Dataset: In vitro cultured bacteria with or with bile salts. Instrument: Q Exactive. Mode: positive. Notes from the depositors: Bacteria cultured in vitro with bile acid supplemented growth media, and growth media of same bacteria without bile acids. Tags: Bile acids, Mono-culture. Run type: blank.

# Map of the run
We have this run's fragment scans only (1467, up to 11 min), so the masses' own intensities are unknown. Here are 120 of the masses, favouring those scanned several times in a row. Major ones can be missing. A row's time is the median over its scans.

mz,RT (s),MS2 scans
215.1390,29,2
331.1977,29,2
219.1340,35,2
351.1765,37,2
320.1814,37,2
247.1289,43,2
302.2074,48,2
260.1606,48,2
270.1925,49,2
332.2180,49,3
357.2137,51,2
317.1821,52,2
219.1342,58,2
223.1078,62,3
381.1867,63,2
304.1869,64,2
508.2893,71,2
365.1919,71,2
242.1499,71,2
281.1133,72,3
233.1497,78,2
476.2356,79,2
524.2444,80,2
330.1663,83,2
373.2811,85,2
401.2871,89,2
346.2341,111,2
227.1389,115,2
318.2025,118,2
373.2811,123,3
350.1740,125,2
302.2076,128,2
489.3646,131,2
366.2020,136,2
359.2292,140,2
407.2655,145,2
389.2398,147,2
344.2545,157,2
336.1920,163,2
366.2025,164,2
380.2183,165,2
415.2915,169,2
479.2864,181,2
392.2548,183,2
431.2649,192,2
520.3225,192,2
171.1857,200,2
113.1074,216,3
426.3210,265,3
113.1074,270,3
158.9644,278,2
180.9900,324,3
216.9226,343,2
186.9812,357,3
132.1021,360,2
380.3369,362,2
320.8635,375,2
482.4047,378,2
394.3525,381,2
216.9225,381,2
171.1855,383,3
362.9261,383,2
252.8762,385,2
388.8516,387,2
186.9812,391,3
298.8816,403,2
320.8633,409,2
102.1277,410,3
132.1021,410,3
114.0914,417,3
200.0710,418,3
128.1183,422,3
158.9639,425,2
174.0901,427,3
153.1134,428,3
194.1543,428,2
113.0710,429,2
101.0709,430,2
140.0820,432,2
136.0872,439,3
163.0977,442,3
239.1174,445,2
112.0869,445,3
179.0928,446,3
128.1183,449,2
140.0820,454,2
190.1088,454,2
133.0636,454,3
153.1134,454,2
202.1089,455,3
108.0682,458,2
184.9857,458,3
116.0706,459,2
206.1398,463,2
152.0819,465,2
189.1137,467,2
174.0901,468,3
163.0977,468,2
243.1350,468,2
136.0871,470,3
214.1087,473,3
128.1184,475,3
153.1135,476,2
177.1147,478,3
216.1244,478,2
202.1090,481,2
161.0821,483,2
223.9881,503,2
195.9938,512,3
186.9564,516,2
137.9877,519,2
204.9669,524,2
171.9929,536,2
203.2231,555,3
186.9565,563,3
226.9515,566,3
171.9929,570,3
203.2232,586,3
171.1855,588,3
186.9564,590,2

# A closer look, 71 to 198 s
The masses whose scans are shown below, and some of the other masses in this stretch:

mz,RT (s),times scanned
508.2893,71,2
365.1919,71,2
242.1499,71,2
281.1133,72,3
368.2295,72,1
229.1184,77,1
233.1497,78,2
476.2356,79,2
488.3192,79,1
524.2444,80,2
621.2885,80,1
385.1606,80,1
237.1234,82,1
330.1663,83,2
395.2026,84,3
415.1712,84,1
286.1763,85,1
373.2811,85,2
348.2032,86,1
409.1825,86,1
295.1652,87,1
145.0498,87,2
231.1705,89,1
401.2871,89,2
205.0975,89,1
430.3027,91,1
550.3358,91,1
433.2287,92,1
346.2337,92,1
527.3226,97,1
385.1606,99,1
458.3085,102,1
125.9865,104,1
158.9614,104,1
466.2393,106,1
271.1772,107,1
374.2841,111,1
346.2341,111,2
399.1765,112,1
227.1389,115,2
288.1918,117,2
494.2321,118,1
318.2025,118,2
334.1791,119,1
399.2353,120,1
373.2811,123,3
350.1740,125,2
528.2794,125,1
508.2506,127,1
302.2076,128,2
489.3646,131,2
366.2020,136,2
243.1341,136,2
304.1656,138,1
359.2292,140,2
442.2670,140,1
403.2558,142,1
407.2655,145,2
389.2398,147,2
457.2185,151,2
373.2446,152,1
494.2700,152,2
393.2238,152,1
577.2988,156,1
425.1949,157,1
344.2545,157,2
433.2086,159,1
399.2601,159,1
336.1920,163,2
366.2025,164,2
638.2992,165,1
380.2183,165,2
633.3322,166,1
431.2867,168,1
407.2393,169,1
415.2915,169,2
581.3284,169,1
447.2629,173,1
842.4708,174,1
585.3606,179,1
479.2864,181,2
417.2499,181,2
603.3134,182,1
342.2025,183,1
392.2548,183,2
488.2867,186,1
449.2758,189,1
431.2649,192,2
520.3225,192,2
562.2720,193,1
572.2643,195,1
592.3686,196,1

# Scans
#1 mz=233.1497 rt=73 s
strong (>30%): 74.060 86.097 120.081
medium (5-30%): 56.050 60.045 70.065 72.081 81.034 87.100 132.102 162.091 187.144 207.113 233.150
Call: The ion is C10H21N2O4+. Estimated probability 1.00.
Peaks:
56.050 = C3H6N+ loss of C7H15NO4
60.045 = C2H6NO+ loss of C8H15NO3
70.065 = C4H8N+ loss of C6H13NO4
72.081 = C4H10N+ loss of C6H11NO4
74.060 = C3H8NO+ loss of C7H13NO3
81.034 = C5H5O+
86.097 = C5H12N+ loss of C5H9NO4
120.081 = C8H10N+
132.102 = C6H14NO2+ loss of C4H7NO2
162.091 = C10H12NO+
187.144 = C9H19N2O2+ loss of CH2O2
233.150 = C10H21N2O4+ precursor

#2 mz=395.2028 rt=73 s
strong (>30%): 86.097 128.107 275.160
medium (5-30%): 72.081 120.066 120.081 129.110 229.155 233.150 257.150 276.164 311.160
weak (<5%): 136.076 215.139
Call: Tentative composition C16H31N2O9+. Estimated probability 0.64.
Peaks:
72.081 = C4H10N+
86.097 = C5H12N+
120.066 = C4H10NO3+
120.081 = C8H10N+
128.107 = C7H14NO+
136.076 = C8H10NO+
215.139 = C10H19N2O3+ loss of C6H12O6
229.155 = C11H21N2O3+ loss of C5H10O6
233.150 = C10H21N2O4+ loss of C6H10O5
257.150 = C12H21N2O4+ loss of C4H10O5
275.160 = C12H23N2O5+ loss of C4H8O4
311.160 = C15H23N2O5+

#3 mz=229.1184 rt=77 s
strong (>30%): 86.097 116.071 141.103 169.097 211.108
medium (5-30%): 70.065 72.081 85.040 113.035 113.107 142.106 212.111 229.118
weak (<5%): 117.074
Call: The ion is C10H17N2O4+. Estimated probability 1.00. Likely class: Carboxylic acids and derivatives.
Peaks:
70.065 = C4H8N+ loss of C6H9NO4
72.081 = C4H10N+ loss of C6H7NO4
85.040 = C3H5N2O+ loss of C7H12O3
86.097 = C5H12N+ loss of C5H5NO4
113.035 = C4H5N2O2+ loss of C6H12O2
113.107 = C6H13N2+ loss of C4H4O4
116.071 = C5H10NO2+ loss of C5H7NO2
141.103 = C7H13N2O+ loss of C3H4O3
169.097 = C8H13N2O2+ loss of C2H4O2
211.108 = C10H15N2O3+ loss of H2O
229.118 = C10H17N2O4+ precursor

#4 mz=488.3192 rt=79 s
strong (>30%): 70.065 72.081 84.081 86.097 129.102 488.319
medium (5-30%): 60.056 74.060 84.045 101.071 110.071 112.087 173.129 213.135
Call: C21H42N7O6+; most likely C21H41N7O6 as [M+H]+. No structure assigned. Estimated probability 0.75.
Peaks:
70.065 = C4H8N+
72.081 = C4H10N+
74.060 = C3H8NO+
84.045 = C4H6NO+
84.081 = C5H10N+
86.097 = C5H12N+
101.071 = C4H9N2O+
110.071 = C5H8N3+
112.087 = C5H10N3+
129.102 = C6H13N2O+
173.129 = C8H17N2O2+
213.135 = C9H17N4O2+
488.319 = C21H42N7O6+ precursor

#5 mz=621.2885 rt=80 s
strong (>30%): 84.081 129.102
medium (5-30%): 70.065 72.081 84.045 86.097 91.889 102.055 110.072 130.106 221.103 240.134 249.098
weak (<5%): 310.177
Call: Candidate ion formulas, none certain: C28H41N6O10+, score 0.09. Small ions: 129.102 C6H13N2O+, 110.072 C5H8N3+, 102.055 C4H8NO2+, 86.097 C5H12N+, 84.081 C5H10N+, 84.045 C4H6NO+, 72.081 C4H10N+, 70.065 C4H8N+.

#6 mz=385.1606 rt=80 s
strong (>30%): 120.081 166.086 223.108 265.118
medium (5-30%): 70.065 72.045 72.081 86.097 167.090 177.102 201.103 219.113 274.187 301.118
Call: C17H25N2O8+; most likely C17H24N2O8 as [M+H]+. No structure assigned. Estimated probability 0.99. Likely class: Carboxylic acids and derivatives.
Peaks:
70.065 = C4H8N+
72.045 = C3H6NO+
72.081 = C4H10N+
86.097 = C5H12N+
120.081 = C8H10N+
166.086 = C9H12NO2+
177.102 = C10H13N2O+
201.103 = C12H13N2O+ loss of C5H12O7
219.113 = C12H15N2O2+ loss of C5H10O6
223.108 = C11H15N2O3+ loss of C6H10O5
265.118 = C13H17N2O4+ loss of C4H8O4
301.118 = C16H17N2O4+
Candidates for C17H24N2O8 [M+H]+, with the chance of each:
O=C(CNC1OC(CO)C(O)C(O)C1O)NC(Cc1ccccc1)C(=O)O (in silico) (15%)
NCC(=O)NC(Cc1ccccc1)C(=O)OC1OC(CO)C(O)C(O)C1O (in silico) (3%)
other (82%)

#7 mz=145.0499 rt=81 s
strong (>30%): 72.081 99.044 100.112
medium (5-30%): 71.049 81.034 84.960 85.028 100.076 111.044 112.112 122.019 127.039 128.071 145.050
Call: The ion is C6H9O4+. Estimated probability 0.93.
Peaks:
71.049 = C4H7O+ loss of C2H2O3
81.034 = C5H5O+ loss of CH2O2 + H2O
85.028 = C4H5O2+ loss of C2H4O2
99.044 = C5H7O2+ loss of CH2O2
127.039 = C6H7O3+ loss of H2O
145.050 = C6H9O4+ precursor

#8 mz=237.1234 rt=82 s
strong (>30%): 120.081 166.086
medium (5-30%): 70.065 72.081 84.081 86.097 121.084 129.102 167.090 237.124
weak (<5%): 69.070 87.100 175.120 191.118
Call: C12H17N2O3+; most likely C12H16N2O3 as [M+H]+. No structure assigned. Estimated probability 0.99.
Peaks:
69.070 = C5H9+ loss of C7H8N2O3
70.065 = C4H8N+ loss of C8H9NO3
72.081 = C4H10N+ loss of C8H7NO3
84.081 = C5H10N+ loss of C7H7NO3
86.097 = C5H12N+ loss of C7H5NO3
120.081 = C8H10N+ loss of C4H7NO3
129.102 = C6H13N2O+ loss of C6H4O2
166.086 = C9H12NO2+ loss of C3H5NO
191.118 = C11H15N2O+ loss of CH2O2
237.124 = C12H17N2O3+ precursor
Candidates for C12H16N2O3 [M+H]+, with the chance of each:
Ala-phe, CC(N)C(=O)NC(Cc1ccccc1)C(=O)O (26%)
beta-Ala-Phe, NCCC(=O)NC(Cc1ccccc1)C(=O)O (5%)
2-[[2-(methylamino)acetyl]amino]-3-phenylpropanoic acid, CNCC(=O)NC(Cc1ccccc1)C(=O)O (in silico) (3%)
other (66%)

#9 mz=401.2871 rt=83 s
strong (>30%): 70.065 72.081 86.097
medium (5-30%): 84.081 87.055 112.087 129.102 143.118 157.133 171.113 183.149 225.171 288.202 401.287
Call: Tentatively Arg-Ile-Leu, CCC(C)C(NC(=O)C(N)CCCN=C(N)N)C(=O)NC(CC(C)C)C(=O)O or a related isomer (C18H36N6O4, [M+H]+). Estimated probability 0.51.
Peaks:
70.065 = C4H8N+
72.081 = C4H10N+
84.081 = C5H10N+
86.097 = C5H12N+
87.055 = C3H7N2O+
112.087 = C5H10N3+
129.102 = C6H13N2O+
143.118 = C7H15N2O+
157.133 = C8H17N2O+
171.113 = C8H15N2O2+
183.149 = C10H19N2O+
225.171 = C11H21N4O+ loss of C7H16N2O3
288.202 = C12H26N5O3+ loss of C6H11NO
401.287 = C18H37N6O4+ precursor

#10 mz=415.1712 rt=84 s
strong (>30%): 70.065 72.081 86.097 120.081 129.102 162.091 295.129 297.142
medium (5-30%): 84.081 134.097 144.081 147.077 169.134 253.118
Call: Candidate ion formulas, none certain: C18H27N2O9+, score 0.67. Assuming C18H27N2O9+: fragment formulas: 295.129 C14H19N2O5+, 253.118 C12H17N2O4+, 169.134 C9H17N2O+, 162.091 C10H12NO+, 147.077 C5H11N2O3+, 144.081 C10H10N+, 134.097 C9H12N+, 129.102 C6H13N2O+, 120.081 C8H10N+, 86.097 C5H12N+, 84.081 C5H10N+, 72.081 C4H10N+, 70.065 C4H8N+. Mass differences fit C6H10O5 to 253.118.

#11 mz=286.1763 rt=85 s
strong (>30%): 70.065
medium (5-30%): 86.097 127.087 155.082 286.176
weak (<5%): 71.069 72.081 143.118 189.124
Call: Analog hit: Pro-ile | CCC(C)C(NC(=O)C1CCCN1)C(=O)O | [M+H]+ | delta +57.0215 | +C2H3NO. 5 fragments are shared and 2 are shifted. That gives C13H23N3O4 ([M+H]+). The scaffold is a hypothesis.
Peaks:
70.065 = C4H8N+
72.081 = C4H10N+
86.097 = C5H12N+
127.087 = C6H11N2O+ loss of C7H13NO3
143.118 = C7H15N2O+ loss of C6H9NO3
189.124 = C8H17N2O3+ loss of C5H7NO
286.176 = C13H24N3O4+ precursor

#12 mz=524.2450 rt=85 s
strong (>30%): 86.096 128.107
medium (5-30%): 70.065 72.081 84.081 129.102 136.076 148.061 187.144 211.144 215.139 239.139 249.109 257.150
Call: Candidate ion formulas, none certain: C21H38N3O12+, score 0.23. Small ions: 148.061 C5H10NO4+, 136.076 C8H10NO+, 129.102 C6H13N2O+, 128.107 C7H14NO+, 86.096 C5H12N+, 84.081 C5H10N+, 72.081 C4H10N+, 70.065 C4H8N+.

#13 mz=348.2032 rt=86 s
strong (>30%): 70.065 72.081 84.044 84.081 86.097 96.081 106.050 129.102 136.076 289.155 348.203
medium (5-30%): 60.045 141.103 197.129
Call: Ion C17H26N5O3+; neutral C17H25N5O3, RDBE 8; structure open.
Peaks:
60.045 = C2H6NO+
70.065 = C4H8N+
72.081 = C4H10N+
84.044 = C4H6NO+
84.081 = C5H10N+
86.097 = C5H12N+
96.081 = C6H10N+
106.050 = C3H8NO3+
129.102 = C6H13N2O+
136.076 = C8H10NO+
141.103 = C7H13N2O+
197.129 = C10H17N2O2+ loss of C7H9N3O
289.155 = C16H21N2O3+ loss of CH5N3
348.203 = C17H26N5O3+ precursor

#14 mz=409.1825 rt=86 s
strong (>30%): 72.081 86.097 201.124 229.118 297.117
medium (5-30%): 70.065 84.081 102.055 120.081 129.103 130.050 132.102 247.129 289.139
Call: Candidate ion formulas, none certain: C16H29N2O10+, score 0.24. Mass differences fit C6H10O5 to 247.129, C6H12O6 to 229.118. Small ions: 132.102 C6H14NO2+, 130.050 C5H8NO3+, 129.103 C6H13N2O+, 120.081 C8H10N+, 102.055 C4H8NO2+, 86.097 C5H12N+, 84.081 C5H10N+, 72.081 C4H10N+, 70.065 C4H8N+.

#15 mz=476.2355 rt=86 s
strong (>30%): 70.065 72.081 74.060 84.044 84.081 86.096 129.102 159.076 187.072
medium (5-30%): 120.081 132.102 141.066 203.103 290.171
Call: C19H34N5O9+; most likely C19H33N5O9 as [M+H]+. No structure assigned. This scan alone may not settle the call. Estimated probability 0.77.
Peaks:
70.065 = C4H8N+
72.081 = C4H10N+
74.060 = C3H8NO+
84.044 = C4H6NO+
84.081 = C5H10N+
86.096 = C5H12N+
120.081 = C8H10N+
129.102 = C6H13N2O+
132.102 = C6H14NO2+
141.066 = C6H9N2O2+
159.076 = C6H11N2O3+
187.072 = C7H11N2O4+
203.103 = C8H15N2O4+
290.171 = C12H24N3O5+ loss of C7H10N2O4

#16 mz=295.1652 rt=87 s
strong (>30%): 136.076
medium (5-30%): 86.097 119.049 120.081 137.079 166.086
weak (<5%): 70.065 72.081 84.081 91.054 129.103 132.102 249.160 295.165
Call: C15H22N2O4, seen as [M+H]+. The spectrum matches H-Tyr-Leu-OH, CC(C)CC(NC(=O)C(N)Cc1ccc(O)cc1)C(=O)O (MSI level 2). No standard was run, so an isomer is possible.
Peaks:
70.065 = C4H8N+
72.081 = C4H10N+
84.081 = C5H10N+
86.097 = C5H12N+
91.054 = C7H7+
119.049 = C8H7O+ loss of C7H16N2O3
120.081 = C8H10N+ loss of C7H13NO4
129.103 = C6H13N2O+ loss of C9H10O3
132.102 = C6H14NO2+ loss of C9H9NO2
136.076 = C8H10NO+ loss of C7H13NO3
166.086 = C9H12NO2+ loss of C6H11NO2
249.160 = C14H21N2O2+ loss of CH2O2
295.165 = C15H23N2O4+ precursor

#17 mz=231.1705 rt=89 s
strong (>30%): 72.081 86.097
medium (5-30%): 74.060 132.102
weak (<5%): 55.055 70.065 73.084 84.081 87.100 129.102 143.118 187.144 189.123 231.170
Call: C11H23N2O3+; most likely C11H22N2O3 as [M+H]+. No structure assigned. Estimated probability 0.96.
Peaks:
55.055 = C4H7+ loss of C7H16N2O3
72.081 = C4H10N+ loss of C7H13NO3
74.060 = C3H8NO+ loss of C8H15NO2
86.097 = C5H12N+ loss of C6H11NO3
132.102 = C6H14NO2+ loss of C5H9NO
231.170 = C11H23N2O3+ precursor
Candidates for C11H22N2O3 [M+H]+, with the chance of each:
Valylleucine, CC(C)CC(NC(=O)C(N)C(C)C)C(=O)O (8%)
ValylIsoleucine, CCC(C)C(NC(=O)C(N)C(C)C)C(=O)O (5%)
other (87%)

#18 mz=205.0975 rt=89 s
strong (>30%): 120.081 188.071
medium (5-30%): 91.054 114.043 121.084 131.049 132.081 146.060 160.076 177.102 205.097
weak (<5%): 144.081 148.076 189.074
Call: The ion is C11H13N2O2+. Estimated probability 1.00.
Peaks:
91.054 = C7H7+ loss of C4H6N2O2
120.081 = C8H10N+ loss of C3H3NO2
131.049 = C9H7O+ loss of C2H6N2O
132.081 = C9H10N+ loss of C2H3NO2
144.081 = C10H10N+ loss of CH3NO2
146.060 = C9H8NO+ loss of C2H5NO
160.076 = C10H10NO+ loss of CH3NO
177.102 = C10H13N2O+ loss of CO
188.071 = C11H10NO2+ loss of NH3
205.097 = C11H13N2O2+ precursor
Candidates for C11H12N2O2 [M+H]+, with the chance of each:
O=C1CNC(=O)C(Cc2ccccc2)N1 (25%)
other (75%)

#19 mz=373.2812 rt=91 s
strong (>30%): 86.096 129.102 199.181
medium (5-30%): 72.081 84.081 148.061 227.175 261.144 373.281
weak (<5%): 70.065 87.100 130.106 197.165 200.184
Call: C18H37N4O4+; most likely C18H36N4O4 as [M+H]+. No structure assigned. Estimated probability 0.98.
Peaks:
70.065 = C4H8N+
72.081 = C4H10N+
84.081 = C5H10N+
86.096 = C5H12N+
129.102 = C6H13N2O+
148.061 = C5H10NO4+
197.165 = C11H21N2O+ loss of C7H16N2O3
199.181 = C11H23N2O+ loss of C7H14N2O3
227.175 = C12H23N2O2+ loss of C6H14N2O2
373.281 = C18H37N4O4+ precursor
Candidates for C18H36N4O4 [M+H]+, with the chance of each:
Lys-Leu-Leu, CC(C)CC(NC(=O)C(CC(C)C)NC(=O)C(N)CCCCN)C(=O)O (8%)
Lys-Leu-Ile, CCC(C)C(NC(=O)C(CC(C)C)NC(=O)C(N)CCCCN)C(=O)O (4%)
Lys-Ile-Leu, CCC(C)C(NC(=O)C(N)CCCCN)C(=O)NC(CC(C)C)C(=O)O (4%)
Lys-Ile-Ile, CCC(C)C(NC(=O)C(NC(=O)C(N)CCCCN)C(C)CC)C(=O)O (4%)
other (80%)

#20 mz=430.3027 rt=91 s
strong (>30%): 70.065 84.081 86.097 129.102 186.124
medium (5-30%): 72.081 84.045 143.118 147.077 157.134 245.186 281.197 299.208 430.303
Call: C20H40N5O5+; most likely C20H39N5O5 as [M+H]+. No structure assigned. Estimated probability 0.99.
Peaks:
70.065 = C4H8N+
72.081 = C4H10N+
84.045 = C4H6NO+
84.081 = C5H10N+
86.097 = C5H12N+
129.102 = C6H13N2O+
143.118 = C7H15N2O+
147.077 = C5H11N2O3+
157.134 = C8H17N2O+
186.124 = C8H16N3O2+
245.186 = C12H25N2O3+ loss of C8H15N3O2
281.197 = C14H25N4O2+ loss of C6H15NO3
299.208 = C14H27N4O3+ loss of C6H13NO2
430.303 = C20H40N5O5+ precursor

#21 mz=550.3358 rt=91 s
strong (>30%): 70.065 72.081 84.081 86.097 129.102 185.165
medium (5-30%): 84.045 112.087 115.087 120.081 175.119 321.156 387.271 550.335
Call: Small ions: 129.102 C6H13N2O+, 120.081 C8H10N+, 115.087 C5H11N2O+, 112.087 C5H10N3+, 86.097 C5H12N+, 84.081 C5H10N+, 84.045 C4H6NO+, 72.081 C4H10N+, 70.065 C4H8N+.

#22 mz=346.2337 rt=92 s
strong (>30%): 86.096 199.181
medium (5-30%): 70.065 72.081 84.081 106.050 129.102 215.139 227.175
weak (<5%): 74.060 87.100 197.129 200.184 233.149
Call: Tentatively Leu-Leu-Thr, CC(C)CC(N)C(=O)NC(CC(C)C)C(=O)NC(C(=O)O)C(C)O or a related isomer (C16H31N3O5, [M+H]+). Estimated probability 0.51.
Peaks:
70.065 = C4H8N+
72.081 = C4H10N+
84.081 = C5H10N+
86.096 = C5H12N+
106.050 = C3H8NO3+
129.102 = C6H13N2O+
199.181 = C11H23N2O+ loss of C5H9NO4
215.139 = C10H19N2O3+ loss of C6H13NO2
227.175 = C12H23N2O2+ loss of C4H9NO3

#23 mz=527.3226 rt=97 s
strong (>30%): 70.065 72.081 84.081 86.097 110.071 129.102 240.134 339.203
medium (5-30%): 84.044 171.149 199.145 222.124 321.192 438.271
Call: Candidate ion formulas, none certain: C29H43N4O5+, score 0.22. Small ions: 171.149 C9H19N2O+, 129.102 C6H13N2O+, 110.071 C5H8N3+, 86.097 C5H12N+, 84.081 C5H10N+, 84.044 C4H6NO+, 72.081 C4H10N+, 70.065 C4H8N+.

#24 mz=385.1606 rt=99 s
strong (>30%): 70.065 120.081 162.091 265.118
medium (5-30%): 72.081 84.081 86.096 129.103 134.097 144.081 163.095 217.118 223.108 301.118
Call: C17H25N2O8+; most likely C17H24N2O8 as [M+H]+. No structure assigned. Estimated probability 0.79.
Peaks:
70.065 = C4H8N+
72.081 = C4H10N+
84.081 = C5H10N+
86.096 = C5H12N+
120.081 = C8H10N+
129.103 = C6H13N2O+
134.097 = C9H12N+
144.081 = C10H10N+
162.091 = C10H12NO+
217.118 = C9H17N2O4+ loss of C8H8O4
223.108 = C11H15N2O3+ loss of C6H10O5
265.118 = C13H17N2O4+ loss of C4H8O4
301.118 = C16H17N2O4+

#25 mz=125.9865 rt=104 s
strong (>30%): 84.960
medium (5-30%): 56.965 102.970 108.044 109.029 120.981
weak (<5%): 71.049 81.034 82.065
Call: Likely calcium adduct ion: CaC3H4NO2+. Estimated probability 0.65.

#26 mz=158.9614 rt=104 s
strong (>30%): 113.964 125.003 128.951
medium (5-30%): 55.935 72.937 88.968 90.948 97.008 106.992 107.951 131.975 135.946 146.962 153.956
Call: Likely salt cluster ion. Estimated probability 0.80.

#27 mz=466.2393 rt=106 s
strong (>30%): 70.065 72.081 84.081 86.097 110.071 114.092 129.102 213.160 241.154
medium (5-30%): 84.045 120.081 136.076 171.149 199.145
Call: Tentative composition C19H36N3O10+. This ion alone may not settle the call. Estimated probability 0.72.
Peaks:
70.065 = C4H8N+
72.081 = C4H10N+
84.045 = C4H6NO+
84.081 = C5H10N+
86.097 = C5H12N+
110.071 = C5H8N3+
114.092 = C6H12NO+
120.081 = C8H10N+
129.102 = C6H13N2O+
136.076 = C8H10NO+
171.149 = C9H19N2O+
199.145 = C10H19N2O2+
213.160 = C11H21N2O2+
241.154 = C12H21N2O3+

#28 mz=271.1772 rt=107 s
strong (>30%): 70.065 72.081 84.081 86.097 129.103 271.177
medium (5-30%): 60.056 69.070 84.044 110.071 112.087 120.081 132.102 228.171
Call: C12H23N4O3+; most likely C12H22N4O3 as [M+H]+. No structure assigned. Estimated probability 0.82.
Peaks:
69.070 = C5H9+
70.065 = C4H8N+
72.081 = C4H10N+ loss of C8H13N3O3
84.044 = C4H6NO+ loss of C8H17N3O2
84.081 = C5H10N+ loss of C7H13N3O3
86.097 = C5H12N+ loss of C7H11N3O3
110.071 = C5H8N3+ loss of C7H15NO3
112.087 = C5H10N3+ loss of C7H13NO3
120.081 = C8H10N+ loss of C4H13N3O3
129.103 = C6H13N2O+ loss of C6H10N2O2
132.102 = C6H14NO2+ loss of C6H9N3O
228.171 = C11H22N3O2+ loss of HNCO
271.177 = C12H23N4O3+ precursor

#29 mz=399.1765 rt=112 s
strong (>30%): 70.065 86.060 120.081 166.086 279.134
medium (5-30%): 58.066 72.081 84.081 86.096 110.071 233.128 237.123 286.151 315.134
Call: C18H27N2O8+; most likely C18H26N2O8 as [M+H]+. No structure assigned. Estimated probability 0.85.
Peaks:
58.066 = C3H8N+
70.065 = C4H8N+
72.081 = C4H10N+
84.081 = C5H10N+
86.060 = C4H8NO+
86.096 = C5H12N+
120.081 = C8H10N+
166.086 = C9H12NO2+
233.128 = C13H17N2O2+ loss of C5H10O6
237.123 = C12H17N2O3+ loss of C6H10O5
279.134 = C14H19N2O4+ loss of C4H8O4
315.134 = C17H19N2O4+
Candidates for C18H26N2O8 [M+H]+, with the chance of each:
CC(NC1OC(CO)C(O)C(O)C1O)C(=O)NC(Cc1ccccc1)C(=O)O (in silico) (12%)
other (88%)

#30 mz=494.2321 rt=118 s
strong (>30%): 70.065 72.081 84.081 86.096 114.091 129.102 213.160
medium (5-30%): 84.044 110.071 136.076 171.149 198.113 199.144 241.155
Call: Candidate ion formulas, none certain: C24H36N3O6S+, score 0.53. If right, neutral C24H35N3O6S, [M+H]+. Assuming C24H36N3O6S+: peaks explained: 241.155 C12H21N2O3+, 213.160 C11H21N2O2+, 199.144 C10H19N2O2+, 198.113 C10H16NO3+, 171.149 C9H19N2O+, 136.076 C8H10NO+, 129.102 C6H13N2O+, 114.091 C6H12NO+, 110.071 C5H8N3+, 86.096 C5H12N+, 84.081 C5H10N+, 84.044 C4H6NO+, 72.081 C4H10N+, 70.065 C4H8N+.

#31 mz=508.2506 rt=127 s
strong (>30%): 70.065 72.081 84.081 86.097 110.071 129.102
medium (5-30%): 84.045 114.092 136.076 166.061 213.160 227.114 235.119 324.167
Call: C22H34N7O7+; most likely C22H33N7O7 as [M+H]+. No structure assigned. This scan alone may not settle the call. Estimated probability 0.73.
Peaks:
70.065 = C4H8N+
72.081 = C4H10N+
84.045 = C4H6NO+
84.081 = C5H10N+
86.097 = C5H12N+
110.071 = C5H8N3+
114.092 = C6H12NO+
129.102 = C6H13N2O+
136.076 = C8H10NO+
166.061 = C7H8N3O2+
213.160 = C11H21N2O2+
324.167 = C14H22N5O4+ loss of C8H12N2O3
Candidates for C22H33N7O7 [M+H]+, with the chance of each:
CCC(C)C(NC(=O)CNC(=O)C1CCC(=O)N1)C(=O)NC(Cc1cnc[nH]1)C(=O)NC(C)C(=O)O (in silico) (15%)
other (85%)

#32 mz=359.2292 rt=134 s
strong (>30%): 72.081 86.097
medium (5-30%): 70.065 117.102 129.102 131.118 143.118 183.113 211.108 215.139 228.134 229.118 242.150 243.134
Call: Tentatively Leu-Gln-Val, CC(C)CC(N)C(=O)NC(CCC(N)=O)C(=O)NC(C(=O)O)C(C)C or a related isomer (C16H30N4O5, [M+H]+). Estimated probability 0.52.
Peaks:
70.065 = C4H8N+
72.081 = C4H10N+
86.097 = C5H12N+
117.102 = C5H13N2O+
129.102 = C6H13N2O+
131.118 = C6H15N2O+
143.118 = C7H15N2O+
183.113 = C9H15N2O2+ loss of C7H16N2O3
211.108 = C10H15N2O3+ loss of C6H16N2O2
215.139 = C10H19N2O3+ loss of C6H12N2O2
228.134 = C10H18N3O3+ loss of C6H13NO2
229.118 = C10H17N2O4+ loss of C6H14N2O
242.150 = C11H20N3O3+ loss of C5H11NO2
243.134 = C11H19N2O4+ loss of C5H12N2O
Candidates for C16H30N4O5 [M+H]+, with the chance of each:
Leu-Gln-Val, CC(C)CC(N)C(=O)NC(CCC(N)=O)C(=O)NC(C(=O)O)C(C)C (7%)
Val-Gln-Ile, CCC(C)C(NC(=O)C(CCC(N)=O)NC(=O)C(N)C(C)C)C(=O)O (5%)
Val-Gln-Leu, CC(C)CC(NC(=O)C(CCC(N)=O)NC(=O)C(N)C(C)C)C(=O)O (4%)
other (84%)

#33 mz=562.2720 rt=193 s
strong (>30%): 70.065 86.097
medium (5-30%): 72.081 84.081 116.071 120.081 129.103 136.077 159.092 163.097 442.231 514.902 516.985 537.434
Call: Tentative composition C23H40N5O11+. The call may need more than this one scan. Estimated probability 0.56.
Peaks:
70.065 = C4H8N+
72.081 = C4H10N+
84.081 = C5H10N+
86.097 = C5H12N+
116.071 = C5H10NO2+
120.081 = C8H10N+
129.103 = C6H13N2O+
136.077 = C8H10NO+
159.092 = C10H11N2+

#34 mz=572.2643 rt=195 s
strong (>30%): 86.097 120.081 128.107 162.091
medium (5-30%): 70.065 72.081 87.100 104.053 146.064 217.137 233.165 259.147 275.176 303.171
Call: Candidate ion formulas, none certain: C26H42N3O9S+, score 0.35. Small ions: 128.107 C7H14NO+, 120.081 C8H10N+, 86.097 C5H12N+, 72.081 C4H10N+, 70.065 C4H8N+.

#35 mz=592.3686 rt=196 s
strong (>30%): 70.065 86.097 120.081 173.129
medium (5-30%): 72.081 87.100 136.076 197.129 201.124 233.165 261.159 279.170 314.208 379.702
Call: Small ions: 173.129 C8H17N2O2+, 136.076 C8H10NO+, 120.081 C8H10N+, 86.097 C5H12N+, 72.081 C4H10N+, 70.065 C4H8N+.

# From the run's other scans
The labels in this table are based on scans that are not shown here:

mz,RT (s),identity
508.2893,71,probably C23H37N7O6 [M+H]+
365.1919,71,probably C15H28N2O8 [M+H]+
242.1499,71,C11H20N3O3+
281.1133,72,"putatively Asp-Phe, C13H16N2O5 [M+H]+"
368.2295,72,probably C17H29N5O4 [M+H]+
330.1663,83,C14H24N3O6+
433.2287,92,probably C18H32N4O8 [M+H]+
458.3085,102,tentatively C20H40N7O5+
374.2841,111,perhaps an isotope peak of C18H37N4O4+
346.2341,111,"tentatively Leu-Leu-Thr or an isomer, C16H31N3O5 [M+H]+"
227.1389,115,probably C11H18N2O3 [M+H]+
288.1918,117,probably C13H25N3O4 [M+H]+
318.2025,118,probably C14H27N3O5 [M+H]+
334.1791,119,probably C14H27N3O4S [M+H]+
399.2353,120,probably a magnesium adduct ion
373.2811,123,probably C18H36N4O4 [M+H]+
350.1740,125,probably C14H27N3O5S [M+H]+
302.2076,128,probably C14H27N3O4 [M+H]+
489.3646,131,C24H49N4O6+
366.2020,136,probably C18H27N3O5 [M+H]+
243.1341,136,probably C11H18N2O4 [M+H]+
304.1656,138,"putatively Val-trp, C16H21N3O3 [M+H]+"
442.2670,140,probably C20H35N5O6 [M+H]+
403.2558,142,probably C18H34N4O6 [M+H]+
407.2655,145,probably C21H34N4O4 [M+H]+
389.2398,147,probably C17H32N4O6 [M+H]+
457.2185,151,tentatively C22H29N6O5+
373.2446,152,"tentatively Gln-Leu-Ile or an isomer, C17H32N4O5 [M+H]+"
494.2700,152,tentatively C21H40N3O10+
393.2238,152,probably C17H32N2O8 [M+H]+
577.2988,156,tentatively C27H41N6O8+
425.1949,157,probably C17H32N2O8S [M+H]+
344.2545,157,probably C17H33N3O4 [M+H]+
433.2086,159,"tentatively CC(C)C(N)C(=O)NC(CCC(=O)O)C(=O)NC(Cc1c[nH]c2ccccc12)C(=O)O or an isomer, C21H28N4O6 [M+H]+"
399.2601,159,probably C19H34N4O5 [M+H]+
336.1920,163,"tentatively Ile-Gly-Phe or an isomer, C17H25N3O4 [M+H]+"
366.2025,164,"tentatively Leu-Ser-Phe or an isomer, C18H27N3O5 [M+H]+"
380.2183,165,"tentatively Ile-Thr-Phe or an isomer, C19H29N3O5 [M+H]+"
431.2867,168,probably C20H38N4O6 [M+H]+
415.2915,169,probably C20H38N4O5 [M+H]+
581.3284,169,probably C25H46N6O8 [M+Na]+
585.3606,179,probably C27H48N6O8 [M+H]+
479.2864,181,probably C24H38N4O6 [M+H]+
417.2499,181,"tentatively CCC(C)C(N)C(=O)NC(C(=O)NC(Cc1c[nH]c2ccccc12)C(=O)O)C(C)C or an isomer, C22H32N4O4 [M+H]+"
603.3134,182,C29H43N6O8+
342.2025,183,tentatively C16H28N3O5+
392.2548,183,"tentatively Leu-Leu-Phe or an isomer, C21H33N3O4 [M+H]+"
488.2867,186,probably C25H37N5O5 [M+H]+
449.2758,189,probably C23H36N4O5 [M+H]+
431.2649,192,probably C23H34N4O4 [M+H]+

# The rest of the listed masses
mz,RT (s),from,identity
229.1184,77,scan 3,C10H17N2O4+
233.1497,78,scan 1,C10H21N2O4+
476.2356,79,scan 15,probably C19H33N5O9 [M+H]+
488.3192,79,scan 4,probably C21H41N7O6 [M+H]+
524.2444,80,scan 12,unlabelled
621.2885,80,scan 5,unlabelled
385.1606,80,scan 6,probably C17H24N2O8 [M+H]+
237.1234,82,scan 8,probably C12H16N2O3 [M+H]+
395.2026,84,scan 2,tentatively C16H31N2O9+
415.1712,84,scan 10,unlabelled
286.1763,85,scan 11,probably C13H23N3O4 [M+H]+
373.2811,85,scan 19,probably C18H36N4O4 [M+H]+
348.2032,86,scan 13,C17H26N5O3+
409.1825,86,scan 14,unlabelled
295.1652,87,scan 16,"putatively H-Tyr-Leu-OH or an isomer, C15H22N2O4 [M+H]+"
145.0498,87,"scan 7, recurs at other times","C6H9O4+ (perhaps background, or a peak's tail)"
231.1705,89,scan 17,probably C11H22N2O3 [M+H]+
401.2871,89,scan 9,"tentatively Arg-Ile-Leu or an isomer, C18H36N6O4 [M+H]+"
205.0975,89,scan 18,C11H13N2O2+
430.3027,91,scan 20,probably C20H39N5O5 [M+H]+
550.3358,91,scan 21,unlabelled
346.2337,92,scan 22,"tentatively Leu-Leu-Thr or an isomer, C16H31N3O5 [M+H]+"
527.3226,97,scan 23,unlabelled
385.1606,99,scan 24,probably C17H24N2O8 [M+H]+
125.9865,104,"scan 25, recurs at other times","probably a calcium adduct ion (perhaps background, or a peak's tail)"
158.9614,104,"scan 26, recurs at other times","probably a salt cluster ion (perhaps background, or a peak's tail)"
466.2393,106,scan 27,tentatively C19H36N3O10+
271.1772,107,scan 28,probably C12H22N4O3 [M+H]+
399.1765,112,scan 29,probably C18H26N2O8 [M+H]+
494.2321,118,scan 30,unlabelled
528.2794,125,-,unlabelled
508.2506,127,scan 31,probably C22H33N7O7 [M+H]+
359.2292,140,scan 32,"tentatively Leu-Gln-Val or an isomer, C16H30N4O5 [M+H]+"
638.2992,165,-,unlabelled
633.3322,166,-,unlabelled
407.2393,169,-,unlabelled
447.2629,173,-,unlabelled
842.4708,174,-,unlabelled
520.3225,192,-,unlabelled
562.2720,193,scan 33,tentatively C23H40N5O11+
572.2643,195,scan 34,unlabelled
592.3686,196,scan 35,unlabelled